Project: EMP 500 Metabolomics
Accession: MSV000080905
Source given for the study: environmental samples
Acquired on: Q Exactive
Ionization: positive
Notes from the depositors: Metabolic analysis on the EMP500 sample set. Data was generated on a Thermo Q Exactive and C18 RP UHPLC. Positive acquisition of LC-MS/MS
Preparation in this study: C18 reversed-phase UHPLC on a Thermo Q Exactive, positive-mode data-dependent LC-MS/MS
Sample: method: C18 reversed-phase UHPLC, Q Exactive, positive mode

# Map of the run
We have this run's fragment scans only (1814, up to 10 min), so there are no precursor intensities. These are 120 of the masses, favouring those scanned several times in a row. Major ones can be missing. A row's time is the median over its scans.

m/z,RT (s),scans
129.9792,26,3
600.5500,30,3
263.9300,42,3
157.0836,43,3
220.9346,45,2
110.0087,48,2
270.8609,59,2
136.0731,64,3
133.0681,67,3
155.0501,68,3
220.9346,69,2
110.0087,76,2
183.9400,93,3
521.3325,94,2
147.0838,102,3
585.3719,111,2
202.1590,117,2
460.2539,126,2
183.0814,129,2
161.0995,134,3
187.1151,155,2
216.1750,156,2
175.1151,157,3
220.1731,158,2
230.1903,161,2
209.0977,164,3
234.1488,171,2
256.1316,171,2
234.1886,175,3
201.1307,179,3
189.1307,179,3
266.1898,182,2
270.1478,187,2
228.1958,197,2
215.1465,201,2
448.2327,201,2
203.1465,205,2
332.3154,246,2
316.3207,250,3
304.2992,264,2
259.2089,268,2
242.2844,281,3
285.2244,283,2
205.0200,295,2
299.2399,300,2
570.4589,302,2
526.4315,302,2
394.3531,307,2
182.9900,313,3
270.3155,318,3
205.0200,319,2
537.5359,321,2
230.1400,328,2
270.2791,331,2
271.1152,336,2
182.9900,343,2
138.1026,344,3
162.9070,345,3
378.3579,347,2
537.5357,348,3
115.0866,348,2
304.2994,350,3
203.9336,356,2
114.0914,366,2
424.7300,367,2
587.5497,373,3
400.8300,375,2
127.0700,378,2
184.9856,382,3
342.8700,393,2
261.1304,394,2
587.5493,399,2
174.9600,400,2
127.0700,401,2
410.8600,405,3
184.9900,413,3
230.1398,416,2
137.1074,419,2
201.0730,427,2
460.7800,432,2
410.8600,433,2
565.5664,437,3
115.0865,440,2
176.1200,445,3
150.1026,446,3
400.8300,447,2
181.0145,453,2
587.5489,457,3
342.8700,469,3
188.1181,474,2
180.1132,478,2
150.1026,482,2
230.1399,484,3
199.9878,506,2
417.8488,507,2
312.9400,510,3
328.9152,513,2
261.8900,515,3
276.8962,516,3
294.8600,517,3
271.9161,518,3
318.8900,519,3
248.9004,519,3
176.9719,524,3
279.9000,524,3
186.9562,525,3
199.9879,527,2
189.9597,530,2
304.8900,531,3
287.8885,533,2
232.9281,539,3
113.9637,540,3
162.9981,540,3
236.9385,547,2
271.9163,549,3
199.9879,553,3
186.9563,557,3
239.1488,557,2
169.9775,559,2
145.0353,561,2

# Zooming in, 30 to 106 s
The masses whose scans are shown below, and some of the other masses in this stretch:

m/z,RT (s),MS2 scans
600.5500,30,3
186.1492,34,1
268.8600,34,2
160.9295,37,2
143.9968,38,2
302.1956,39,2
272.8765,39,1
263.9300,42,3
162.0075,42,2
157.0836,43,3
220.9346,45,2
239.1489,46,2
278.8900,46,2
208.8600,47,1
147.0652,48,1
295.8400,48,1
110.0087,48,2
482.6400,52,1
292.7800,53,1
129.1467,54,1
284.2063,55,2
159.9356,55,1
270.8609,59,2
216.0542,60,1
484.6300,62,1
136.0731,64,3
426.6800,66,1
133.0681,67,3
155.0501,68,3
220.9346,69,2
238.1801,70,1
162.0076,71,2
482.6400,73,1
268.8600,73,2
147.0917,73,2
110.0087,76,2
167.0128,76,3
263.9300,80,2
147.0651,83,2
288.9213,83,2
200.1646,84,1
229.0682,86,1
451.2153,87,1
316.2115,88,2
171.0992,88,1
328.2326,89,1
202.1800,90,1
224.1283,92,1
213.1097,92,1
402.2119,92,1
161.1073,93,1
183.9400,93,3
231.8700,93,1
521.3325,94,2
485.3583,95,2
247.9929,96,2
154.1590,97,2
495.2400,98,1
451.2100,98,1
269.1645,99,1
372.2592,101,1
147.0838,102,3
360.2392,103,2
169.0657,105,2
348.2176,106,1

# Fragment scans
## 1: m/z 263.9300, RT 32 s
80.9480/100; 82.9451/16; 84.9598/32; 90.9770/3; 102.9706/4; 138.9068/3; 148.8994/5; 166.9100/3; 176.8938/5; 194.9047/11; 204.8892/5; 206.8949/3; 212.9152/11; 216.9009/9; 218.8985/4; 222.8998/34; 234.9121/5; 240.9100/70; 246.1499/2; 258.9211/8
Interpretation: Reads as inorganic or metal-containing ion. Confidence 0.80.

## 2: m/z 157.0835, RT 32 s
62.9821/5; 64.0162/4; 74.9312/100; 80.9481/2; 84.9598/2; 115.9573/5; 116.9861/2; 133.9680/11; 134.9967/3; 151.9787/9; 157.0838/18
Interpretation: Ion formula probably C6H14NaO3+. A better scan would help confirm this. Much of the strong signal is not assigned to this ion.

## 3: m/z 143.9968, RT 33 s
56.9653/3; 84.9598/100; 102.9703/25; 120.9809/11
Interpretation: Reads as calcium adduct ion (CaC4H5N2Na+). Confidence 0.80.

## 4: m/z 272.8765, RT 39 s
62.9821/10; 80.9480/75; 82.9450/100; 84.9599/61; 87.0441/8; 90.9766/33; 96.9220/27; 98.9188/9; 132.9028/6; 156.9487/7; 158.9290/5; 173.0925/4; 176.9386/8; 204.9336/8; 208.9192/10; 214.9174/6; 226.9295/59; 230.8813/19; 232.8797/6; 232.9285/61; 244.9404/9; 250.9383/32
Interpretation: Reads as inorganic or metal-containing ion. Confidence 0.80.

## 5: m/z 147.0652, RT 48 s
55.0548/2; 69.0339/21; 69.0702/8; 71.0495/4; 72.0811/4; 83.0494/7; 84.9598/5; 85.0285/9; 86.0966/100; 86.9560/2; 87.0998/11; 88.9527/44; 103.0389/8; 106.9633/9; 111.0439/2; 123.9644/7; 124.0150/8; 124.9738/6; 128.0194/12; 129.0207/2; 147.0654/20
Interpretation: By mass alone: 103.0389 C4H7O3+, 85.0285 C4H5O2+, 83.0494 C5H7O+, 69.0702 C5H9+, 69.0339 C4H5O+.

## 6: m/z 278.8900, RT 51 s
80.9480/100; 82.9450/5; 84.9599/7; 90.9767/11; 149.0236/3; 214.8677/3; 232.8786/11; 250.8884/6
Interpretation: Reads as inorganic or metal-containing ion. Confidence 0.80.

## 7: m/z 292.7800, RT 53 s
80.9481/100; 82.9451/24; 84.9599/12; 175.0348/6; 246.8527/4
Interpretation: Reads as inorganic or metal-containing ion. Confidence 0.65.

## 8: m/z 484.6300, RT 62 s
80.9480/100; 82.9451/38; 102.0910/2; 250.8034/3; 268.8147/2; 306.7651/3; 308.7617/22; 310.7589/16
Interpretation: Reads as inorganic or metal-containing ion. Confidence 0.80.

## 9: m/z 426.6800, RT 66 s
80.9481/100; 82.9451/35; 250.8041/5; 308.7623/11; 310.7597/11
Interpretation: Reads as inorganic or metal-containing ion. Confidence 0.65.

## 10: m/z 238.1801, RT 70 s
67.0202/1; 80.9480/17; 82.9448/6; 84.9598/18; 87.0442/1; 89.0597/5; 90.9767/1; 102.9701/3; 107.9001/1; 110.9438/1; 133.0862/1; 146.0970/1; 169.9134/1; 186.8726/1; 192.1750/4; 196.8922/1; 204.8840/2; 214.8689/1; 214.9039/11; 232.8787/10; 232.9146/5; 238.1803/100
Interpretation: Losses from the precursor: CH2O2 to 192.1750. By mass alone: 89.0597 C4H9O2+, 87.0442 C4H7O2+. Commonly read as 89.0597 (polyethylene glycol unit), though other structures fit.

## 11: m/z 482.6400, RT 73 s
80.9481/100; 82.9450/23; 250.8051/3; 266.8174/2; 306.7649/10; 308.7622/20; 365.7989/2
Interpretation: Reads as inorganic or metal-containing ion. Confidence 0.80.

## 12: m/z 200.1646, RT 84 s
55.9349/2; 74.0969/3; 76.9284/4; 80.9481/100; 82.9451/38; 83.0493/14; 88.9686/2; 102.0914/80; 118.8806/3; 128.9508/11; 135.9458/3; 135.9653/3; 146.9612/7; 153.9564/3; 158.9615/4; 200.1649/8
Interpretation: Ion formula C11H22NO2+; adduct and structure open. Much of the strong signal is not assigned to this ion.

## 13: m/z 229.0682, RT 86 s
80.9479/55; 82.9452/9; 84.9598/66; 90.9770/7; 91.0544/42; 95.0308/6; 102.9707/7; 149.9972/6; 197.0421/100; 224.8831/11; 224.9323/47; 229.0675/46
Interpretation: Losses from the precursor: CH4O to 197.0421. By mass alone: 91.0544 C7H7+. Commonly read as 91.0544 (benzyl or tropylium), though other structures fit.

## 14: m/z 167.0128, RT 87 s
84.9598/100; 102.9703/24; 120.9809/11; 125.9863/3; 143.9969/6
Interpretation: Reads as calcium adduct ion (CaC5H7N2O2+). Confidence 0.89.

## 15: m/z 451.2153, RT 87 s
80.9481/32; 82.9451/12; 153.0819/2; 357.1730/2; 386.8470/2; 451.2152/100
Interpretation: Ion formula C19H32N4NaO7+; adduct and structure open. This ion alone may not settle the call.

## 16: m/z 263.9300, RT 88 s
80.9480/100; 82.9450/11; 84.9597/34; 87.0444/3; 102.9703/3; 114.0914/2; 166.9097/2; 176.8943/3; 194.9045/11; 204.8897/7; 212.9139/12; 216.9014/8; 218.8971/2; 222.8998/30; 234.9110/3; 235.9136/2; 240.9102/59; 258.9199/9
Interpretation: Reads as inorganic or metal-containing ion. Confidence 0.80.

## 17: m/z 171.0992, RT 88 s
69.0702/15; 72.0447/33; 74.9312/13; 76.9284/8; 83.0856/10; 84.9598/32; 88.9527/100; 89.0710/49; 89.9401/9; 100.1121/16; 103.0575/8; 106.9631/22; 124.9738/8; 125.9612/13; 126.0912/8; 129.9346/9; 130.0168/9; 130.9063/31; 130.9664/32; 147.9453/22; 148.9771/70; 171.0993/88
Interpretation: Ion formula C7H16NaO3+; adduct and structure open. This ion alone may not settle the call. Much of the strong signal is not assigned to this ion.

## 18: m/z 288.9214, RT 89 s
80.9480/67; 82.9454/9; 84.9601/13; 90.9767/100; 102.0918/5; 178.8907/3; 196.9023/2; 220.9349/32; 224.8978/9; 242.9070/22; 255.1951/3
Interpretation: Reads as inorganic or metal-containing ion. Confidence 0.80.

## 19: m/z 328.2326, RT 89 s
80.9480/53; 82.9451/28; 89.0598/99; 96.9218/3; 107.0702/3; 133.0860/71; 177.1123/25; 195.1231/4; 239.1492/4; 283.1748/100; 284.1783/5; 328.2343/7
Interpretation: Tentatively CCOCCOCCOCCOCCOCCOCCO (C14H30O7, [M+NH4]+). Confidence 0.61. Class: Organooxygen compounds.
Structure candidates for C14H30O7 [M+NH4]+, most likely first:
- CCOCCOCCOCCOCCOCCOCCO 61%
- none of these 39%
Peak assignments:
- m/z 328.2343 precursor
- m/z 283.1748 C12H27O7+ (loss of C2H7N)
- m/z 239.1492 C10H23O6+ (loss of C4H11NO)
- m/z 177.1123 C8H17O4+
- m/z 133.0860 C6H13O3+
- m/z 89.0598 C4H9O2+

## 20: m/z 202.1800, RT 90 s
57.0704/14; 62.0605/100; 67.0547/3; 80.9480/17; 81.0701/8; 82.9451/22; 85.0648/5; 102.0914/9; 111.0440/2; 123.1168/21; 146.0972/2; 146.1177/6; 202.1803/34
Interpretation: Likely 4-Hydroxy-1-(2-hydroxyethyl)-2,2,6,6-tetramethylpiperidine, CC1(C)CC(O)CC(C)(C)N1CCO (C11H23NO2, [M+H]+). Confidence 0.84.
Structure candidates for C11H23NO2 [M+H]+, most likely first:
- 4-Hydroxy-1-(2-hydroxyethyl)-2,2,6,6-tetramethylpiperidine, CC1(C)CC(O)CC(C)(C)N1CCO 84%
- none of these 16%
Peak assignments:
- m/z 202.1803 precursor
- m/z 146.1177 C7H16NO2+ (loss of C4H8)
- m/z 123.1168 C9H15+
- m/z 102.0914 C5H12NO+ (loss of C6H12O)
- m/z 85.0648 C5H9O+ (loss of C6H15NO)
- m/z 81.0701 C6H9+
- m/z 62.0605 C2H8NO+ (loss of C9H16O)
- m/z 57.0704 C4H9+ (loss of C7H15NO2)

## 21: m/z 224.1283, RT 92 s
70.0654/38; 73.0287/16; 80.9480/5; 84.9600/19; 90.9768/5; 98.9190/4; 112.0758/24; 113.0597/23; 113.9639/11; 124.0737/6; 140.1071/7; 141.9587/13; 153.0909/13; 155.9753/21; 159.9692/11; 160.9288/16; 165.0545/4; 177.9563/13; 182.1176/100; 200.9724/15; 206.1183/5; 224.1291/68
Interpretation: Ion formula probably C12H18NO3+. A better scan would help confirm this. Confidence 0.83.
Peak assignments:
- m/z 224.1291 precursor
- m/z 206.1183 C12H16NO2+ (loss of H2O)
- m/z 182.1176 C10H16NO2+ (loss of C2H2O)
- m/z 153.0909 C9H13O2+ (loss of C3H5NO)
- m/z 140.1071 C8H14NO+ (loss of C4H4O2)
- m/z 113.0597 C6H9O2+ (loss of C6H9NO)
- m/z 112.0758 C6H10NO+ (loss of C6H8O2)
- m/z 73.0287 C3H5O2+ (loss of C9H13NO)
- m/z 70.0654 C4H8N+ (loss of C8H10O3)

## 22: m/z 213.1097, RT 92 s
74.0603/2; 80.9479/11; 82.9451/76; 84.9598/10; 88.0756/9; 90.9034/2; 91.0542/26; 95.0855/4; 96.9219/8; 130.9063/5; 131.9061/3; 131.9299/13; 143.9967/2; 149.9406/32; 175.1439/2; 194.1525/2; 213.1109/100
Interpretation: Reads as inorganic or metal-containing ion. A better scan would help confirm this. Confidence 0.78.

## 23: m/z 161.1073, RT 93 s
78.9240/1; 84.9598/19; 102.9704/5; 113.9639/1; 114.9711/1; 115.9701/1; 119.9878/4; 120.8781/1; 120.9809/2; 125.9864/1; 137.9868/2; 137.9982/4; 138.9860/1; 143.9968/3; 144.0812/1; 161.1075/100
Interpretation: Ion formula probably C10H13N2+. A better scan would help confirm this.

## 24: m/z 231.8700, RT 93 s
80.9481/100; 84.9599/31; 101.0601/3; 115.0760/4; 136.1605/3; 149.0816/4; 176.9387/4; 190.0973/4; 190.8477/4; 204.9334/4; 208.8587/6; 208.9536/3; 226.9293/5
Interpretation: Reads as inorganic or metal-containing ion. Confidence 0.80.

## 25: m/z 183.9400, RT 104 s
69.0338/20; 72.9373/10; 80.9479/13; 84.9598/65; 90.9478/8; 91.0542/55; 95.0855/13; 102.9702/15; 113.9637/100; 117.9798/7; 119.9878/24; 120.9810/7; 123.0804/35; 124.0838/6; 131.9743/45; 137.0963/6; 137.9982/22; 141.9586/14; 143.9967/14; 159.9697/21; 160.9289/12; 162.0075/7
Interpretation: Reads as inorganic or metal-containing ion. Confidence 0.80.

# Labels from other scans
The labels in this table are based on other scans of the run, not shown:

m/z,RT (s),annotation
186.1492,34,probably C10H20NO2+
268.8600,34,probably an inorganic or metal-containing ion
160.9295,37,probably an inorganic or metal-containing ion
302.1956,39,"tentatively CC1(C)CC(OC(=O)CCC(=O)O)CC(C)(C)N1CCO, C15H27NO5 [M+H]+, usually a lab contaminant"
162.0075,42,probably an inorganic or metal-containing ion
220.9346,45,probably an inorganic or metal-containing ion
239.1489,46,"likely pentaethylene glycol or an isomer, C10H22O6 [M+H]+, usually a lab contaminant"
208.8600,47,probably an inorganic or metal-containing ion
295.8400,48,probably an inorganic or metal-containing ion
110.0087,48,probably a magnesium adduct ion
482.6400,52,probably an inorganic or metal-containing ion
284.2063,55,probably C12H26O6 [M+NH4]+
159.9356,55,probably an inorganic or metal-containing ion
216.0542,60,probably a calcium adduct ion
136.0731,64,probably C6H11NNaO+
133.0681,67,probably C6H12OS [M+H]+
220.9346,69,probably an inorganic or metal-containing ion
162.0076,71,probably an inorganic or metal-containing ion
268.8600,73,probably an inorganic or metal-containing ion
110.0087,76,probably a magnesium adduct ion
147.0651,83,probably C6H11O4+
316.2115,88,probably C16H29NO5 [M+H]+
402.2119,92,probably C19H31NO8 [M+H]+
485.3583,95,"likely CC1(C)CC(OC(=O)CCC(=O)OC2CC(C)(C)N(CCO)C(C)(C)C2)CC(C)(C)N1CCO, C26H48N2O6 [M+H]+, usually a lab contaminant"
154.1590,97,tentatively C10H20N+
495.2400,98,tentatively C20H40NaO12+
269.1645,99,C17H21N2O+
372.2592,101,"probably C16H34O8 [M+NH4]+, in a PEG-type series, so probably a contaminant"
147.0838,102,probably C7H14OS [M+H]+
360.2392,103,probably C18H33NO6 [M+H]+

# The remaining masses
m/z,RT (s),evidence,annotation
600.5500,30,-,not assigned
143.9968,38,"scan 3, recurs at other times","probably a calcium adduct ion (perhaps background, or a peak's tail)"
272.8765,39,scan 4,probably an inorganic or metal-containing ion
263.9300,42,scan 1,probably an inorganic or metal-containing ion
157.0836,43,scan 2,tentatively C6H14NaO3+ (the spectrum may be mixed)
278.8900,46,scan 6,probably an inorganic or metal-containing ion
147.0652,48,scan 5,not assigned
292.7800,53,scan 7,probably an inorganic or metal-containing ion
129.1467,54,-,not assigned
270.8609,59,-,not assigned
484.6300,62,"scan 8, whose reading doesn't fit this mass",not assigned
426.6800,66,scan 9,probably an inorganic or metal-containing ion
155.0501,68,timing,probably [M+Na]+ of the molecule that gives 133.0681 (C6H12OS)
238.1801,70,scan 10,not assigned
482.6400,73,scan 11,probably an inorganic or metal-containing ion
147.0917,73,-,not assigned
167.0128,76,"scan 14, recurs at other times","probably a calcium adduct ion (perhaps background, or a peak's tail)"
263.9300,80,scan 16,probably an inorganic or metal-containing ion
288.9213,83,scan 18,probably an inorganic or metal-containing ion
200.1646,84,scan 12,probably C11H22NO2+ (the spectrum may be mixed)
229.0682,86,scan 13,not assigned
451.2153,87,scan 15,probably C19H32N4NaO7+
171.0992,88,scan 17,probably C7H16NaO3+ (the spectrum may be mixed)
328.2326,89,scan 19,"tentatively CCOCCOCCOCCOCCOCCOCCO, C14H30O7 [M+NH4]+, usually a lab contaminant"
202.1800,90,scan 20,"likely 4-Hydroxy-1-(2-hydroxyethyl)-2,2,6,6-tetramethylpiperidine, C11H23NO2 [M+H]+, usually a lab contaminant"
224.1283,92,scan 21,tentatively C12H18NO3+
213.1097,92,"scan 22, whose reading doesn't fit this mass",not assigned
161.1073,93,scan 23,tentatively C10H13N2+
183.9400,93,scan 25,probably an inorganic or metal-containing ion
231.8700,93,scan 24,probably an inorganic or metal-containing ion
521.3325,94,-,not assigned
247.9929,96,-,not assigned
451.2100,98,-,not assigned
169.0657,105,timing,probably [M+Na]+ of the molecule that gives 147.0838 (C7H14OS)
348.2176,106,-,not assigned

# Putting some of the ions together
- At 67 s, 2 masses probably come from one molecule, C6H12OS: 133.0681 [M+H]+ and 155.0501 [M+Na]+.
- At 102 s, 2 masses probably come from one molecule, C7H14OS: 147.0838 [M+H]+ and 169.0657 [M+Na]+.